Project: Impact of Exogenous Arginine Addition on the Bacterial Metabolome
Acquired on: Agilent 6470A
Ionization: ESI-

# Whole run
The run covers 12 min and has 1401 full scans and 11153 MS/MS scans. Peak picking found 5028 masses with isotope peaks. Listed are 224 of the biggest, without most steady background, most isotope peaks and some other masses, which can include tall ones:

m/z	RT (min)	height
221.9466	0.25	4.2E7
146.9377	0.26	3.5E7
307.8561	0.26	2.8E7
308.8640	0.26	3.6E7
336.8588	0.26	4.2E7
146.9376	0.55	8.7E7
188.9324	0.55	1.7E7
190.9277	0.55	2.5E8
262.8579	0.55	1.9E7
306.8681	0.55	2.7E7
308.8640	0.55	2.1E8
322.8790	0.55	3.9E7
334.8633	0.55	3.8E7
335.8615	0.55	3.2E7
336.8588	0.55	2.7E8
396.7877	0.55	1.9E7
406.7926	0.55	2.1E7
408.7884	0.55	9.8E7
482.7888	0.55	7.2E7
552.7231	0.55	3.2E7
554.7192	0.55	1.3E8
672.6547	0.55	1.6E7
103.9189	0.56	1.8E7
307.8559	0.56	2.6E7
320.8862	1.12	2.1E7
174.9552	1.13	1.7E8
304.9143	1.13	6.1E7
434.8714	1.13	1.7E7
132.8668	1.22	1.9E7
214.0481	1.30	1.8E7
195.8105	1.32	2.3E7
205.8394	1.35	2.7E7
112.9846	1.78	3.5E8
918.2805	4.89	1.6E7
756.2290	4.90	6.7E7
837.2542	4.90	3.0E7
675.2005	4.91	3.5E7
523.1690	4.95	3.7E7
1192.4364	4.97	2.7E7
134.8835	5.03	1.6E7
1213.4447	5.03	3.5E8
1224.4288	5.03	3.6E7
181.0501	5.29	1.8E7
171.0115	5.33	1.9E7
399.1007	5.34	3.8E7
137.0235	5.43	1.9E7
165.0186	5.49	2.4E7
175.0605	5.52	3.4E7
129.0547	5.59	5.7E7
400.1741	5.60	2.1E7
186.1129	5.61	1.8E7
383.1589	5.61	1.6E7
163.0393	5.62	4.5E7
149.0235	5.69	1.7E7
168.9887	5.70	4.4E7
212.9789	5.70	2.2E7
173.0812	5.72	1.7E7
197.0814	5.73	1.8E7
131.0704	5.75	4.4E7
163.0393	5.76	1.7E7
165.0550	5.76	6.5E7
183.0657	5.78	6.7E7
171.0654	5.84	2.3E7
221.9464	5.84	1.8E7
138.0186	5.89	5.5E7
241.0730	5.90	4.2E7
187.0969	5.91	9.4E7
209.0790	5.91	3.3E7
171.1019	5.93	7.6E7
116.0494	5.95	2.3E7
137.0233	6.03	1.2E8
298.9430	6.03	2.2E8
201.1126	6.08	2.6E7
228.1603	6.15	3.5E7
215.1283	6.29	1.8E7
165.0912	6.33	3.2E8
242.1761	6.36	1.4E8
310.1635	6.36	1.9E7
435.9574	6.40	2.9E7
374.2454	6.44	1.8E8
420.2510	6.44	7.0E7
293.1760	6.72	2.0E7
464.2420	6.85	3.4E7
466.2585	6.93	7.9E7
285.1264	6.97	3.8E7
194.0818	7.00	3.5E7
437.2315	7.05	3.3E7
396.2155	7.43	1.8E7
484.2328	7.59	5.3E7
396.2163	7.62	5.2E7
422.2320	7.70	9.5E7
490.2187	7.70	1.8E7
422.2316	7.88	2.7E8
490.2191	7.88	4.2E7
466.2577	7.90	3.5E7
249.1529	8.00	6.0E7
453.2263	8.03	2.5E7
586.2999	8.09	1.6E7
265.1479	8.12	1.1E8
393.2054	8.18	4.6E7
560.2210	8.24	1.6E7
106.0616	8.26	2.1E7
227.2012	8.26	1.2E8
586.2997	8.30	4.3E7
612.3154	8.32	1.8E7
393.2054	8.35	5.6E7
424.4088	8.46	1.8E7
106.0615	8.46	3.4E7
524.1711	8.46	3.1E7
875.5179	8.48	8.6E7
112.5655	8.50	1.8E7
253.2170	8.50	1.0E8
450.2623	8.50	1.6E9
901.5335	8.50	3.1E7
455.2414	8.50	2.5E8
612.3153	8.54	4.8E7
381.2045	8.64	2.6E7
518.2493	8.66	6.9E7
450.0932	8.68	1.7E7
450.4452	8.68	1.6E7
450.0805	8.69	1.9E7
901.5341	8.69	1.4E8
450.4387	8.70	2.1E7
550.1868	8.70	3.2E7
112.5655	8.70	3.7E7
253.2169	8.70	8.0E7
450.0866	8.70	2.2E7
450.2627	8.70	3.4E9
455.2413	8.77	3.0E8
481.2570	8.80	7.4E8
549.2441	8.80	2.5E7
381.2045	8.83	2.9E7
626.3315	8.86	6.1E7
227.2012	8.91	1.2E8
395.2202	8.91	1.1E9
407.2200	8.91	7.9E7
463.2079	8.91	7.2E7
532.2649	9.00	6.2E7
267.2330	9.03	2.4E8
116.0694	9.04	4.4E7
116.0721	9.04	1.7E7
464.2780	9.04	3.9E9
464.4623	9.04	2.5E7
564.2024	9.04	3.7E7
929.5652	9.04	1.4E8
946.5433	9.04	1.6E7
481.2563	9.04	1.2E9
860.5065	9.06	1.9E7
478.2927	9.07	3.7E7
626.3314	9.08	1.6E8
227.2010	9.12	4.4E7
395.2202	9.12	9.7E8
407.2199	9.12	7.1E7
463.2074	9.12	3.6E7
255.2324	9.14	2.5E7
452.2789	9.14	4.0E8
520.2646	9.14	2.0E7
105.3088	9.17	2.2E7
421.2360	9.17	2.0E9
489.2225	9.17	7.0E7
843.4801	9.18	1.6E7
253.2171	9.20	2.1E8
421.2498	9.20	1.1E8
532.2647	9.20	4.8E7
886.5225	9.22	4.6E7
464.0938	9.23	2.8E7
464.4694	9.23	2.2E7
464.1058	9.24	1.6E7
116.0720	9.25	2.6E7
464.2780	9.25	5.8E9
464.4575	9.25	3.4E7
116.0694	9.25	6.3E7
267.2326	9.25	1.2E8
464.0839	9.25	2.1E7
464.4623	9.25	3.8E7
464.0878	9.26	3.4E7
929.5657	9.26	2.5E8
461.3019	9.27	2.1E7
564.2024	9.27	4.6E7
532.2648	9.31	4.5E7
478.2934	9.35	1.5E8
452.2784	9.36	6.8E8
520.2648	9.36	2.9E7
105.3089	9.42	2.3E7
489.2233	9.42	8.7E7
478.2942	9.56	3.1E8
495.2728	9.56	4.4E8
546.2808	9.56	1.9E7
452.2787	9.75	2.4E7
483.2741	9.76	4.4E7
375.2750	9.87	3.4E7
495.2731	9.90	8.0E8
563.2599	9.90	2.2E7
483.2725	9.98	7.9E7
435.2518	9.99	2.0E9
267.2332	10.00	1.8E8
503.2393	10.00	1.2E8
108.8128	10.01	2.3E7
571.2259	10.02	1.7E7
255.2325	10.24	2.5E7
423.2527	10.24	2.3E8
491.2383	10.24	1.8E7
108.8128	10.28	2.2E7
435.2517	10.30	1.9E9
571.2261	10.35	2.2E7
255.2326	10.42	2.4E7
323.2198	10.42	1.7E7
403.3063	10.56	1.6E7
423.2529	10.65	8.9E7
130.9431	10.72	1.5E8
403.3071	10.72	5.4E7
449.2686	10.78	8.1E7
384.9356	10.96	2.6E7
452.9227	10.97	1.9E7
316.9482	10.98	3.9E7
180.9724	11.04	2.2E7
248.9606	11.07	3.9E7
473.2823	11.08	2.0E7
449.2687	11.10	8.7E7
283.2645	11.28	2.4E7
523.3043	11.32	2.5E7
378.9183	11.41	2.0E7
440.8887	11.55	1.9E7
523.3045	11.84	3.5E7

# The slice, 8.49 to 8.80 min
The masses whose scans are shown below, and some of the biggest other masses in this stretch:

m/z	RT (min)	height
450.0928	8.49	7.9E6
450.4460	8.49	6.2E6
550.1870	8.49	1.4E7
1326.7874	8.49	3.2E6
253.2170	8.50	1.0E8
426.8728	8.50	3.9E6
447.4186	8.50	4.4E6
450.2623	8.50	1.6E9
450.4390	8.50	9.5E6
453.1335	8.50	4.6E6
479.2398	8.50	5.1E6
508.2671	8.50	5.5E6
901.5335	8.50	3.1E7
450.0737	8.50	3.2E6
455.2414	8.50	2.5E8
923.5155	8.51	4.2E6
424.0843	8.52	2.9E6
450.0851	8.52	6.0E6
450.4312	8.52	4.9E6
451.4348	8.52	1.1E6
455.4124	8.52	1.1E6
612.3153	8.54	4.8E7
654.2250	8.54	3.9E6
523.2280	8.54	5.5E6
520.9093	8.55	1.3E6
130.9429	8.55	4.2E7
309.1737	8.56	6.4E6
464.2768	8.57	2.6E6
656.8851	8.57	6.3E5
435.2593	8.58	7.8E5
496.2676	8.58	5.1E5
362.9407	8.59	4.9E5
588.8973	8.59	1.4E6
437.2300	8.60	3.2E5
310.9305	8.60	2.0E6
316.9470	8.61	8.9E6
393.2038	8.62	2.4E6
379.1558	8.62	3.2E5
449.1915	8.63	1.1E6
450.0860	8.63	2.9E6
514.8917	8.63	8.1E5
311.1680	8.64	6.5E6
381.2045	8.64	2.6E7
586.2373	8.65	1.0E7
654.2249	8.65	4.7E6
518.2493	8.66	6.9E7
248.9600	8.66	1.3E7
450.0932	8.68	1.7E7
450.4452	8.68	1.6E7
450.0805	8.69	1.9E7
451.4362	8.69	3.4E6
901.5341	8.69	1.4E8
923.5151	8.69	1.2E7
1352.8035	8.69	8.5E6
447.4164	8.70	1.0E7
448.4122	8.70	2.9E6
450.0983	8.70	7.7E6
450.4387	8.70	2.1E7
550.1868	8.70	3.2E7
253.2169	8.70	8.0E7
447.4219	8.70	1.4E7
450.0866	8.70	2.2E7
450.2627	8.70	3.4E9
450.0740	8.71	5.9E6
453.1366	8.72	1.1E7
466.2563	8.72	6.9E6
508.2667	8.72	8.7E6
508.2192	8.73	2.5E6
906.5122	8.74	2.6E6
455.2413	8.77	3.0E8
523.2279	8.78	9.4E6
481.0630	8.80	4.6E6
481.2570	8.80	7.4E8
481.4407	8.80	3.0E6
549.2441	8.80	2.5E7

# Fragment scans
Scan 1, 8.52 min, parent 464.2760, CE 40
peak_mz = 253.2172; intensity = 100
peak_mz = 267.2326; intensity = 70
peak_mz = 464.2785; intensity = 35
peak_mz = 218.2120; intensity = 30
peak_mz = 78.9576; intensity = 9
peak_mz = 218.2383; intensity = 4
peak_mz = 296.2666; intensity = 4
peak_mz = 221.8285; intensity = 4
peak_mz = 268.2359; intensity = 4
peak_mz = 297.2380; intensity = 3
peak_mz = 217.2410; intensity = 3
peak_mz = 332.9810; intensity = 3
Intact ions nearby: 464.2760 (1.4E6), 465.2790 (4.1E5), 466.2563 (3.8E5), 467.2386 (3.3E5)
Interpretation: Fragments: 267.2326 C17H31O2-, 253.2172 C16H29O2-, 218.2120 C12H28NO2-, 78.9576 O3P-. A weak lead: LPE 17:1, C22H44NO7P, [M-H]-.

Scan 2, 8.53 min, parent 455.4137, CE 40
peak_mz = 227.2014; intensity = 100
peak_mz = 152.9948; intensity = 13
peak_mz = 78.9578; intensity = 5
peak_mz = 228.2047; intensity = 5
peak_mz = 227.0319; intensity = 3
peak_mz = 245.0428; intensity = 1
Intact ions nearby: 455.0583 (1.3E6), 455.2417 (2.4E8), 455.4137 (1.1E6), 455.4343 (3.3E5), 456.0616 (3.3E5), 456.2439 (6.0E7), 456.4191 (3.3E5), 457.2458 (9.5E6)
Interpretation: Possibly a dimer of the ion at 227.2014. Tentative formulas, best first: C28H55O4-, score 0.15. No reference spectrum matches. The spectrum may be mixed.

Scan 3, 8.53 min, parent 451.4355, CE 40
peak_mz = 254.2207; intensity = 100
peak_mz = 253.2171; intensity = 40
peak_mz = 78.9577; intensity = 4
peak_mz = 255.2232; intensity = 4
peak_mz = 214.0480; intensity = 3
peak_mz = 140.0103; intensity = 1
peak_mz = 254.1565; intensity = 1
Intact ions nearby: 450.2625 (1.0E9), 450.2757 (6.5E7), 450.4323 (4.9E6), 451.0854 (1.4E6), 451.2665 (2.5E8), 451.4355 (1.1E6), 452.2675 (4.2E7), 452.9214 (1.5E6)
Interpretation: Tentative formulas, best first: C27H55N4O-, score 0.36. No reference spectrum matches. The spectrum may be mixed.

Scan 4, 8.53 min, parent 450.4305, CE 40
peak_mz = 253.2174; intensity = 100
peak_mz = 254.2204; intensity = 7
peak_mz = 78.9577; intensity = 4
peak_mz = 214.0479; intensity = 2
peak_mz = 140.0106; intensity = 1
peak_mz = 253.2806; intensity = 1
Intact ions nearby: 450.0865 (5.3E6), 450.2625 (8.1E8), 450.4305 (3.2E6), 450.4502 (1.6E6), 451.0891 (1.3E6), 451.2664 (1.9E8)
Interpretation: Tentative formulas, best first: C29H56NO2-, score 0.76. Top candidate: [M-H]- of C29H57NO2. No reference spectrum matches. The spectrum may be mixed.

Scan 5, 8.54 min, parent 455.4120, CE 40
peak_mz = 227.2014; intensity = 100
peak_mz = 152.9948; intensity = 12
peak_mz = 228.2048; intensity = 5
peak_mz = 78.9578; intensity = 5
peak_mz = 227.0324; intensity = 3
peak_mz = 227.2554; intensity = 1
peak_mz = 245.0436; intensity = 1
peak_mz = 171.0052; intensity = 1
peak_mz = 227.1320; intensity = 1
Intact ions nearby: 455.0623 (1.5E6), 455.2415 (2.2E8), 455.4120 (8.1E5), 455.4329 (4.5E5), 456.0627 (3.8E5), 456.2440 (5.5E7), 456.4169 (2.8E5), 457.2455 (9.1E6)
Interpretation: Possibly a dimer of the ion at 227.2014. Tentative formulas, best first: C28H55O4-, score 0.68. Top candidate: [M-H]- of C28H56O4. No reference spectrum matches. The spectrum may be mixed.

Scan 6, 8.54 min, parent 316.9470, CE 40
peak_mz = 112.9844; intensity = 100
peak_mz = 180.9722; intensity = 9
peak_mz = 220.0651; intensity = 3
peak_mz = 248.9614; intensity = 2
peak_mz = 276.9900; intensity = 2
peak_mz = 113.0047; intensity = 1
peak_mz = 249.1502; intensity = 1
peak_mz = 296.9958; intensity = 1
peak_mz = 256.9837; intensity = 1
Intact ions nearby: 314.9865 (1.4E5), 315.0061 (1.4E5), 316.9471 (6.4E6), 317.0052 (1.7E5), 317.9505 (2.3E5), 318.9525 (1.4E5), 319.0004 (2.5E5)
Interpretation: Ion formula probably C13H2O8P-. Possibly formed in the source. Some main peaks are unassigned, so the spectrum may be mixed.

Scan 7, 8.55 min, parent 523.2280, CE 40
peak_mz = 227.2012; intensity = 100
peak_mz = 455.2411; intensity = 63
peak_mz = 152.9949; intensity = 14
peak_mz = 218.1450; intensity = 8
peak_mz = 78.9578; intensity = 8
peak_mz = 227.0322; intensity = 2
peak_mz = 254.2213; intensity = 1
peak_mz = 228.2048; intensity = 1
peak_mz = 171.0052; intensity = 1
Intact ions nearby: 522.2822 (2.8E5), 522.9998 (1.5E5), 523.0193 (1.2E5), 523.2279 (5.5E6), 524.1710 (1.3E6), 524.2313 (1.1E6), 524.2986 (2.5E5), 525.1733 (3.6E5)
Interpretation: A weak lead: LPG 14:0, C20H41O9P, [M-H+HCOONa]-. This ion alone may not settle the call.

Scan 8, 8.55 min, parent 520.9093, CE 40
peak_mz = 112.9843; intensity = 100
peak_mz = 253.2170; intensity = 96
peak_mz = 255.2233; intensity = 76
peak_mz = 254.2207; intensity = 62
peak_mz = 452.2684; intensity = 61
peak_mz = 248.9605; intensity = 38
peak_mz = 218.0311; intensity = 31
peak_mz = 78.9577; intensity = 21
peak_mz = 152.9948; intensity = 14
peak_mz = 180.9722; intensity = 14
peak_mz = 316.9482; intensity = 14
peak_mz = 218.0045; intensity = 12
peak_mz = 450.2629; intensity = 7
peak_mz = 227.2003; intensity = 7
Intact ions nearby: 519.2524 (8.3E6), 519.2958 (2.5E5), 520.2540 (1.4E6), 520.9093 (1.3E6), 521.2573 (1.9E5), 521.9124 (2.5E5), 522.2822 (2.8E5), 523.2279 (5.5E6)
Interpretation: Reads as inorganic or metal-containing ion. A better scan would help confirm this. The spectrum may be mixed.

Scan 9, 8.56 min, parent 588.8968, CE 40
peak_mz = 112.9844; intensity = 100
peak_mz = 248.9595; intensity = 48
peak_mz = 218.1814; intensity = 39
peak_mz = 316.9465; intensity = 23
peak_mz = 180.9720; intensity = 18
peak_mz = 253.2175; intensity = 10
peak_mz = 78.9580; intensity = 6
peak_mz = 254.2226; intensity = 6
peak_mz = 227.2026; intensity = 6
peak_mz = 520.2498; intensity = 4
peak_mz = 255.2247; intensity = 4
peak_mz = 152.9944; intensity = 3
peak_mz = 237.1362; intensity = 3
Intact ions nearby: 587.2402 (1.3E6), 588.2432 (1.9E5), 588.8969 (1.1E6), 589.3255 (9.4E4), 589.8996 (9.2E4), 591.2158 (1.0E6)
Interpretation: Reads as inorganic or metal-containing ion.

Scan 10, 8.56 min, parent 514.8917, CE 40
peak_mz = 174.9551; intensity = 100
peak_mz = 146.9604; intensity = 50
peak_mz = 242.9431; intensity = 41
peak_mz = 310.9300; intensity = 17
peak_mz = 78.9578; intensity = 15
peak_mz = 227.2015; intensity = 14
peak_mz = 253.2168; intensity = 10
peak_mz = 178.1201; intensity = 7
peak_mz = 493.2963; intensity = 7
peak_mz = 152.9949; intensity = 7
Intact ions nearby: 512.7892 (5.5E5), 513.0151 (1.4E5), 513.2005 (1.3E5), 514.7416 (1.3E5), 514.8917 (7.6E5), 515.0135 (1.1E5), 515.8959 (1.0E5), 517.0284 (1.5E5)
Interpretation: Reads as inorganic or metal-containing ion. A better scan would help confirm this.

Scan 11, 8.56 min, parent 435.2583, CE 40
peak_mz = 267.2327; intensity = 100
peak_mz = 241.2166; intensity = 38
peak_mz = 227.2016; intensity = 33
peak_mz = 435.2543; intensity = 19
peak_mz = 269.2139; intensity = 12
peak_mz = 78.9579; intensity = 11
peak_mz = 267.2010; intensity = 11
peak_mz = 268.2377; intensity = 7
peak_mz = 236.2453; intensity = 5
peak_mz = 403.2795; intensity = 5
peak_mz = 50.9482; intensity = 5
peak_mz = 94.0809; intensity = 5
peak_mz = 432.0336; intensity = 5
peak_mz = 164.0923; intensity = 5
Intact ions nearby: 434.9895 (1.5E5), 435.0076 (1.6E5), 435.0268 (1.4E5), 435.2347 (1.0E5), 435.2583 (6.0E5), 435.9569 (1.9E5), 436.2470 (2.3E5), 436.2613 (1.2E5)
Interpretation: Tentative formulas, best first: C20H40N2O6P-, score 0.14. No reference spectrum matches. The spectrum may be mixed.

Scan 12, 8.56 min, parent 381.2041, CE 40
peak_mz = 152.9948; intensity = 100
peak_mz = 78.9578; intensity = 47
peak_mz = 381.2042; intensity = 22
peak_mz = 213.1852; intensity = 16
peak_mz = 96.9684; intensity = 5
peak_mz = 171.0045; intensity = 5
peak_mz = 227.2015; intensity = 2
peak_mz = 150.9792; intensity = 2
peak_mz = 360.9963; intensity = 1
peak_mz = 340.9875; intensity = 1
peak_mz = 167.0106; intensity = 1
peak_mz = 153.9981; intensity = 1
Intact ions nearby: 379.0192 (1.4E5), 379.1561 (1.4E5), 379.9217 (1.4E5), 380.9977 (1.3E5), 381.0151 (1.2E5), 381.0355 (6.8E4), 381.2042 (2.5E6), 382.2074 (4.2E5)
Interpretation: Lipid LPA 14:0 (C17H35O7P, [M-H]-); chains and positions are not fixed.

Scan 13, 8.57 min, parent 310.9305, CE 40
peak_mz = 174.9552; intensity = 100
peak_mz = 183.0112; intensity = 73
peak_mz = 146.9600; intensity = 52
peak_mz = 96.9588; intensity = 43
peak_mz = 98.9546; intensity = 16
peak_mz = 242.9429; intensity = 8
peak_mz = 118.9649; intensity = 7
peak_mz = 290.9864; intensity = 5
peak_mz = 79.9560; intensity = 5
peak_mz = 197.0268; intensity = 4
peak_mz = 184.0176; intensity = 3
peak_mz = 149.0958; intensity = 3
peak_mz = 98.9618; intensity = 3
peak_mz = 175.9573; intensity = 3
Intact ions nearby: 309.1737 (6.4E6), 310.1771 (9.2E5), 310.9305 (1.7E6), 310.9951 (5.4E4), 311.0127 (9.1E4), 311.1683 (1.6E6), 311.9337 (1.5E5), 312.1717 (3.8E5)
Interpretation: Reads as inorganic or metal-containing ion. The spectrum may be mixed.

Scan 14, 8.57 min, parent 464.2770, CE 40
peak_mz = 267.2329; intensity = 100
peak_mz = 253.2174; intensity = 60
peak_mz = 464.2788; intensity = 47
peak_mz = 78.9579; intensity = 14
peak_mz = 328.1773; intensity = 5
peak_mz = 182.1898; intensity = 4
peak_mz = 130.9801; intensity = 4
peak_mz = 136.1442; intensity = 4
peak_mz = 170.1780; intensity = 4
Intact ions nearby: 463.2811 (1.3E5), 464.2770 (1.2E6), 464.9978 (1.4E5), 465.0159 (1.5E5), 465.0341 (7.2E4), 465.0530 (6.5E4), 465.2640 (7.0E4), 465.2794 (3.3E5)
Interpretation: Assigned ions: 267.2329 C17H31O2-, 253.2174 C16H29O2-, 78.9579 O3P-. A weak lead: LPE 17:1, C22H44NO7P, [M-H]-.

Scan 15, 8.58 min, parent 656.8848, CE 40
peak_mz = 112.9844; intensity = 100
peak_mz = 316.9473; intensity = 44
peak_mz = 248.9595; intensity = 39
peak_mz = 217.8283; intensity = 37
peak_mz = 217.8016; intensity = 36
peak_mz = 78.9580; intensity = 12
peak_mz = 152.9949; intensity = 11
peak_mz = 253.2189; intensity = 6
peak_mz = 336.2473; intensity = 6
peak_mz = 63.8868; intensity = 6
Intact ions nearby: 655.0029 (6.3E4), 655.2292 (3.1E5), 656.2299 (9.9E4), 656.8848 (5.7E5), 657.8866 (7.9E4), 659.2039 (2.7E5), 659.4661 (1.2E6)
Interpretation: Reads as inorganic or metal-containing ion.

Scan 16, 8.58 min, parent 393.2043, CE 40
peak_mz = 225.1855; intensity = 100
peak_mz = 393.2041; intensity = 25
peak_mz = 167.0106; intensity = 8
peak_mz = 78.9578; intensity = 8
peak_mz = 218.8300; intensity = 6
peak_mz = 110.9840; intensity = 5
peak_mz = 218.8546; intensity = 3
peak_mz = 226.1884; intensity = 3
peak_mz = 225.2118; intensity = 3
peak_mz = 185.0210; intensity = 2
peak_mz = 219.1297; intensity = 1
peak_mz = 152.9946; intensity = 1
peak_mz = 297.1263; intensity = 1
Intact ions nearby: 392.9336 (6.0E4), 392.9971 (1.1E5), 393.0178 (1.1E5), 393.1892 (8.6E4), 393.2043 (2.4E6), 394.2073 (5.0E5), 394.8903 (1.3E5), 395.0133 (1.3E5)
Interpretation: Likely formula C18H35O7P ([M-H]-, ion C18H34O7P-).
Ranked candidates for C18H35O7P [M-H]-: CCCCC=CCCCCCCCC(=O)OCC(O)COP(=O)(O)OC (in silico), p=0.11; CCCCC=CCCCCCCCC(=O)OC(CO)COP(=O)(O)OC (in silico), p=0.07; not listed, p=0.82

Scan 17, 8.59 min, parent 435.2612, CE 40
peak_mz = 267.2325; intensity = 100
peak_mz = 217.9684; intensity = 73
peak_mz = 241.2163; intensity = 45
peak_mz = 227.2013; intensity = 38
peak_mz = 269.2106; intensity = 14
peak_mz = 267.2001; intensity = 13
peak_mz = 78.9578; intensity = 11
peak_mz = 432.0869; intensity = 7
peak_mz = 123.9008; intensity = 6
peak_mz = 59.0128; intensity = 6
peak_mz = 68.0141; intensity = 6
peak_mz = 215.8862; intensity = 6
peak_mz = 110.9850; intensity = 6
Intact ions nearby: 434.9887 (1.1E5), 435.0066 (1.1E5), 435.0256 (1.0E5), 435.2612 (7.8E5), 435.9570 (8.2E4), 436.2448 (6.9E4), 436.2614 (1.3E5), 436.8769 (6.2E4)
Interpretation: Ion formula probably C20H40N2O6P-. This ion alone may not settle the call.

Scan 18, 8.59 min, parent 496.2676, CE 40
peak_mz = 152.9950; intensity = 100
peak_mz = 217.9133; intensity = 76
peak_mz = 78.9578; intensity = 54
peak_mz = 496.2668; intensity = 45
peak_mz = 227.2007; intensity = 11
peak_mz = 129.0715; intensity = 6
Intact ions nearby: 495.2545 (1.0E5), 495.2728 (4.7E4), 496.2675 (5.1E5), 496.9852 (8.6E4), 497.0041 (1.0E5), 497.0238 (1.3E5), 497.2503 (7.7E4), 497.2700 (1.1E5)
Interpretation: Ion formula probably C22H43NO9P-.

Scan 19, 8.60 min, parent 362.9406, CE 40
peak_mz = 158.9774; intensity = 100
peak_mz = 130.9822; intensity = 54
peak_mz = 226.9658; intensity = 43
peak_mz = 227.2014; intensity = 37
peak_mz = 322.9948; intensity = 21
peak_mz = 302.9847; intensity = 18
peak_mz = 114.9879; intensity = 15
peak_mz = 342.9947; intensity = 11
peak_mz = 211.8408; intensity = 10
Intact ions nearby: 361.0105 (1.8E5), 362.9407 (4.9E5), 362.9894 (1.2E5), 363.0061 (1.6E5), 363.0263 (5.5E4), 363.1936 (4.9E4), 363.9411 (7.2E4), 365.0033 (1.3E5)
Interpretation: Reads as inorganic or metal-containing ion.

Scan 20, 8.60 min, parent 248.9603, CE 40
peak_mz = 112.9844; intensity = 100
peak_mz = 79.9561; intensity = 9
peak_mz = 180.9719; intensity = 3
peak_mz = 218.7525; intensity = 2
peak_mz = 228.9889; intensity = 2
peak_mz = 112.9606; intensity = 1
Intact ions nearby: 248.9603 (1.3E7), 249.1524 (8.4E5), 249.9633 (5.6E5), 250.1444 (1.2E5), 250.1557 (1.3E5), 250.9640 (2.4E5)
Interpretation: The ion is C10H2O6P-. Possibly formed in the source. Some main peaks are unassigned, so the spectrum may be mixed.

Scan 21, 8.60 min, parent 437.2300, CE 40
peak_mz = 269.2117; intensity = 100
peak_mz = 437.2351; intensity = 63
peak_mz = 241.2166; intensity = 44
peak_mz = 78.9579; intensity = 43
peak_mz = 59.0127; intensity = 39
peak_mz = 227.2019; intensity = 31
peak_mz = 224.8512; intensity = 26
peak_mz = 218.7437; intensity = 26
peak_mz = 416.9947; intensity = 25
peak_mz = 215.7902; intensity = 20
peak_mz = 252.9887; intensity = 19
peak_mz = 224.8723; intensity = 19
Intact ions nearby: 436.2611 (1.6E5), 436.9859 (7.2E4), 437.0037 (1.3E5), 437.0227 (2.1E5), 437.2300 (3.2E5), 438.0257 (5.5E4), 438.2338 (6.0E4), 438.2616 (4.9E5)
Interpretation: Tentative formulas, best first: C20H38O8P-, score 0.78. Top candidate: [M-H]- of C20H39O8P. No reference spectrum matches. The spectrum may be mixed.

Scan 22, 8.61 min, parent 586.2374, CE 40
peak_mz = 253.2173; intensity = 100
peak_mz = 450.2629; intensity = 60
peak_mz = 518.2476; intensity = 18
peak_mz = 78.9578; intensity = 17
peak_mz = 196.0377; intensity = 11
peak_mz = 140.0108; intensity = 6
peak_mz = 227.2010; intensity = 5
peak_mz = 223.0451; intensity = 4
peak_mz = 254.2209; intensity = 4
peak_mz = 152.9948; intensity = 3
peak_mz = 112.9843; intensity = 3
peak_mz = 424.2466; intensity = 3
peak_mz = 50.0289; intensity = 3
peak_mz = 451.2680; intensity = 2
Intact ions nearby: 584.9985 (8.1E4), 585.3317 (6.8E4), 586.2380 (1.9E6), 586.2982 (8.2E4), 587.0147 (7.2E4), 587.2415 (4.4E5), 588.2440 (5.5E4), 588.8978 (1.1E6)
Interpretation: Tentative formulas, best first: C22H41N3O13P-, score 0.13. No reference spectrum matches.

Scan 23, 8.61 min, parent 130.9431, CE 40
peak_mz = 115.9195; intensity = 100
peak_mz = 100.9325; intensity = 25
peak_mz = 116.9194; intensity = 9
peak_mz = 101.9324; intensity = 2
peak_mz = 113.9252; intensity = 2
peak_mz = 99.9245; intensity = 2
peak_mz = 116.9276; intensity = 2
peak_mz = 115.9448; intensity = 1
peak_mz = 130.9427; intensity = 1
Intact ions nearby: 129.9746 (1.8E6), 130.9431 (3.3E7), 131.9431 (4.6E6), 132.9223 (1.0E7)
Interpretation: Reads as inorganic or metal-containing ion.

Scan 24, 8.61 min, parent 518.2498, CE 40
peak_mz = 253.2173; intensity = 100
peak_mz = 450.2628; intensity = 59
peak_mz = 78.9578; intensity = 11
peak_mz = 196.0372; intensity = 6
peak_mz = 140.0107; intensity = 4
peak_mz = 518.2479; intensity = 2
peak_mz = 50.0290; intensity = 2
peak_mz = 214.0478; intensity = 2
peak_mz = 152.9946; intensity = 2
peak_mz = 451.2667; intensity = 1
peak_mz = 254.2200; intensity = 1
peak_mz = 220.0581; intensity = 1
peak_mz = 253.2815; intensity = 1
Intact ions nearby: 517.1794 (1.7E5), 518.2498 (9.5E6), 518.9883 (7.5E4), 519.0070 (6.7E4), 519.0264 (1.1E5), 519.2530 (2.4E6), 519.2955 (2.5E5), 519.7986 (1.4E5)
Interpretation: Ion formula probably C24H41NO9P-. This ion alone may not settle the call.

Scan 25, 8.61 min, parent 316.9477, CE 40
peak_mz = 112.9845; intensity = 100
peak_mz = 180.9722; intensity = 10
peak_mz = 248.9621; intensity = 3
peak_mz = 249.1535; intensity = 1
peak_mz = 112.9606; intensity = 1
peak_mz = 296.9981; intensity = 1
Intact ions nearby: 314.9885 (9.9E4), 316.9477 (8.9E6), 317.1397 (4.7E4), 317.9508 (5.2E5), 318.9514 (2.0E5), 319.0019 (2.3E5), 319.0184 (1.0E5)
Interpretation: Reads as salt cluster ion (C5HO6F6Na2-). Possibly formed in the source.

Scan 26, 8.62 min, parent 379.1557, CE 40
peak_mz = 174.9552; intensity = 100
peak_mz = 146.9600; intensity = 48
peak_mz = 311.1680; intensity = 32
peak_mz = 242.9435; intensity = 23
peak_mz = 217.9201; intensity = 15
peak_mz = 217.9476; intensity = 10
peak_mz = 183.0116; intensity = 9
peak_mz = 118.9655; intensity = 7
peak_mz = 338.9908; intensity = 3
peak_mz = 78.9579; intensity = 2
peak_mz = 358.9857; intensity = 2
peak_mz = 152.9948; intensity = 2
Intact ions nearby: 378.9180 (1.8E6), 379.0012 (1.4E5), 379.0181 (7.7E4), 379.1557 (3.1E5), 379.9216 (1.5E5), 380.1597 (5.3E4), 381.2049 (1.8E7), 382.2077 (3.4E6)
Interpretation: Ion formula probably C18H28NaO5S-. This ion alone may not settle the call. Some main peaks are unassigned, so the spectrum may be mixed. The spectrum may be mixed.

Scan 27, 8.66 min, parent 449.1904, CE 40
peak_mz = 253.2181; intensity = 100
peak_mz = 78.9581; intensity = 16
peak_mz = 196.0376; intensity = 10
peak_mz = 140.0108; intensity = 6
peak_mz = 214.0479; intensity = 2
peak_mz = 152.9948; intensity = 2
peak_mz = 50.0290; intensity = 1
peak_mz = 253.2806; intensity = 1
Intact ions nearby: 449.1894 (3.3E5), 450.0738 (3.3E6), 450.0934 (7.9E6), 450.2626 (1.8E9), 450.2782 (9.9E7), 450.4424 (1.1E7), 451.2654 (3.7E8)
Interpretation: Comes out with scan 12, and the two masses fit one molecule, C17H35O7P, as [M-H]- there and [M-H+HCOONa]- here. Going by this scan only: No formula scored well. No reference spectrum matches. The spectrum may be mixed.

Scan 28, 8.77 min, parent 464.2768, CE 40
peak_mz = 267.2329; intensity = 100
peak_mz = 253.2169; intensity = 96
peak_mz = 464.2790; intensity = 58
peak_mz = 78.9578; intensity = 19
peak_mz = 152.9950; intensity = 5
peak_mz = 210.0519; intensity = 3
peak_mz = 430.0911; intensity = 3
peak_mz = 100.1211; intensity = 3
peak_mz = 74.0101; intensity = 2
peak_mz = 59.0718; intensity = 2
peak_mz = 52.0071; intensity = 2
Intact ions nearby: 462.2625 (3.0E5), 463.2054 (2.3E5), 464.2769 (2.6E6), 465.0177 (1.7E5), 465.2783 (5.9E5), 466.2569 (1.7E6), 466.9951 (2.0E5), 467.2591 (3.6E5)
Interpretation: Fragments: 267.2329 C17H31O2-, 253.2169 C16H29O2-, 152.9950 C3H6O5P-, 78.9578 O3P-. The ion is C22H43NO7P-. Possibly formed in the source.

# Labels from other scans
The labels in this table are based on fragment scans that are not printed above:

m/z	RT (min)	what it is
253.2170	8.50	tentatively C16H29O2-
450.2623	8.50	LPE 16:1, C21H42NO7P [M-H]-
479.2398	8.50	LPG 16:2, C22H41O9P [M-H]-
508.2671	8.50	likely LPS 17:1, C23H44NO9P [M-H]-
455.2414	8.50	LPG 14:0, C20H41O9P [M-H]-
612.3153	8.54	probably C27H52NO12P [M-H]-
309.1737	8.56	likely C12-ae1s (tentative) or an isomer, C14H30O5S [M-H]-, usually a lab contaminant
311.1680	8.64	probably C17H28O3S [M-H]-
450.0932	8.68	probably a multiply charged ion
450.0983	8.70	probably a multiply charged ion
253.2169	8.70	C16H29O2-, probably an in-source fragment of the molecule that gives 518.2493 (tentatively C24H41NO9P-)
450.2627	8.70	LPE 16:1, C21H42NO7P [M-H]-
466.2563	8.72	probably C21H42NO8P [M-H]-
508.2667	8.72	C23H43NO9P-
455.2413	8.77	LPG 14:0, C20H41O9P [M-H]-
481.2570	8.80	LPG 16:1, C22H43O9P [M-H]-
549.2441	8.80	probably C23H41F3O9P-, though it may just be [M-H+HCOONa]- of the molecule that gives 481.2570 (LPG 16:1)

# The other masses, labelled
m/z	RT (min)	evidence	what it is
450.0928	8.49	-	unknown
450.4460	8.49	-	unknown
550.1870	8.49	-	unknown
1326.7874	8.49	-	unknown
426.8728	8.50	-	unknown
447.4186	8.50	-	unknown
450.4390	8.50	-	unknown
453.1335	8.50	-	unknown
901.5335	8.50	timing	probably [2M-H]- of the molecule that gives 450.2623 (LPE 16:1)
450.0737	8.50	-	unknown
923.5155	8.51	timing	probably [2M+Na-2H]- of the molecule that gives 450.2623 (LPE 16:1)
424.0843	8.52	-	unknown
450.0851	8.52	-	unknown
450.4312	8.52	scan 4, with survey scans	probably an isotope peak of 450.0928
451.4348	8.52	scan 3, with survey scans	probably an isotope peak of 451.0968
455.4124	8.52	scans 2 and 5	unknown
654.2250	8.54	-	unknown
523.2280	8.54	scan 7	tentatively LPG 14:0, C20H41O9P [M-H+HCOONa]-
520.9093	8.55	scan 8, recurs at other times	probably an inorganic or metal-containing ion (perhaps background, or a peak's tail)
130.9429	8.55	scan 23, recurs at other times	probably an inorganic or metal-containing ion (perhaps background, or a peak's tail)
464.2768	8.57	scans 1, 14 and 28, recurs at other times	tentatively LPE 17:1, C22H44NO7P [M-H]- (perhaps background, or a peak's tail)
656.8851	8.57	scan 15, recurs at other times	probably an inorganic or metal-containing ion (perhaps background, or a peak's tail)
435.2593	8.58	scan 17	tentatively C20H40N2O6P-
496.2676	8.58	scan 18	tentatively C22H43NO9P-
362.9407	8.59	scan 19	probably an inorganic or metal-containing ion
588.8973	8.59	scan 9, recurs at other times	probably an inorganic or metal-containing ion (perhaps background, or a peak's tail)
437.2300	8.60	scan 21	unknown
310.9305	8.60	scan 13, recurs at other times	probably an inorganic or metal-containing ion (perhaps background, or a peak's tail)
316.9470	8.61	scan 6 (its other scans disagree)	tentatively C13H2O8P- (the spectrum may be mixed)
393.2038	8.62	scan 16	probably C18H35O7P [M-H]-
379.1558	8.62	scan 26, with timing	probably [M-H+HCOONa]- of the molecule that gives 311.1680 (C17H28O3S)
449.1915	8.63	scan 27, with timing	probably [M-H+HCOONa]- of the molecule that gives 381.2045 (LPA 14:0)
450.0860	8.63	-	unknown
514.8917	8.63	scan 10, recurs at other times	probably an inorganic or metal-containing ion (perhaps background, or a peak's tail)
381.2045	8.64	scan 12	LPA 14:0, C17H35O7P [M-H]-
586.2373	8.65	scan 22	unknown
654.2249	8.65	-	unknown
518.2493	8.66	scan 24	tentatively C24H41NO9P-
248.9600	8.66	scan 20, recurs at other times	probably C10H2O6P- (the spectrum may be mixed) (perhaps background, or a peak's tail)
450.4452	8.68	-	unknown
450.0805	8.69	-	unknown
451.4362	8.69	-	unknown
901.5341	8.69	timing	probably [2M-H]- of the molecule that gives 450.2627 (LPE 16:1)
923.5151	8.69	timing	probably [2M+Na-2H]- of the molecule that gives 450.2627 (LPE 16:1)
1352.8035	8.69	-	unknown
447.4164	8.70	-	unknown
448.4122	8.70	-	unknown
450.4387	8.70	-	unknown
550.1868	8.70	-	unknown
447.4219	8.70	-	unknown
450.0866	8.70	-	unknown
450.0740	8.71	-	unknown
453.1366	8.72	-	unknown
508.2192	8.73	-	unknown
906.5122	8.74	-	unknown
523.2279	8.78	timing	probably [M-H+HCOONa]- of the molecule that gives 455.2413 (LPG 14:0)
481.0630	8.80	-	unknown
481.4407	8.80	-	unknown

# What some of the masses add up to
- At 8.50 min, 3 masses probably come from one molecule, LPE 16:1 (C21H42NO7P): 450.2623 [M-H]-, 901.5335 [2M-H]- and 923.5155 [2M+Na-2H]-.
- At 8.64 min, 2 masses probably come from one molecule, LPA 14:0 (C17H35O7P): 381.2045 [M-H]- and 449.1915 [M-H+HCOONa]-.
- At 8.64 min, 2 masses probably come from one molecule, C17H28O3S: 311.1680 [M-H]- and 379.1558 [M-H+HCOONa]-.
- At 8.70 min, 3 masses probably come from one molecule, LPE 16:1 (C21H42NO7P): 450.2627 [M-H]-, 901.5341 [2M-H]- and 923.5151 [2M+Na-2H]-.
- At 8.77 min, 2 masses probably come from one molecule, LPG 14:0 (C20H41O9P): 455.2413 [M-H]- and 523.2279 [M-H+HCOONa]-.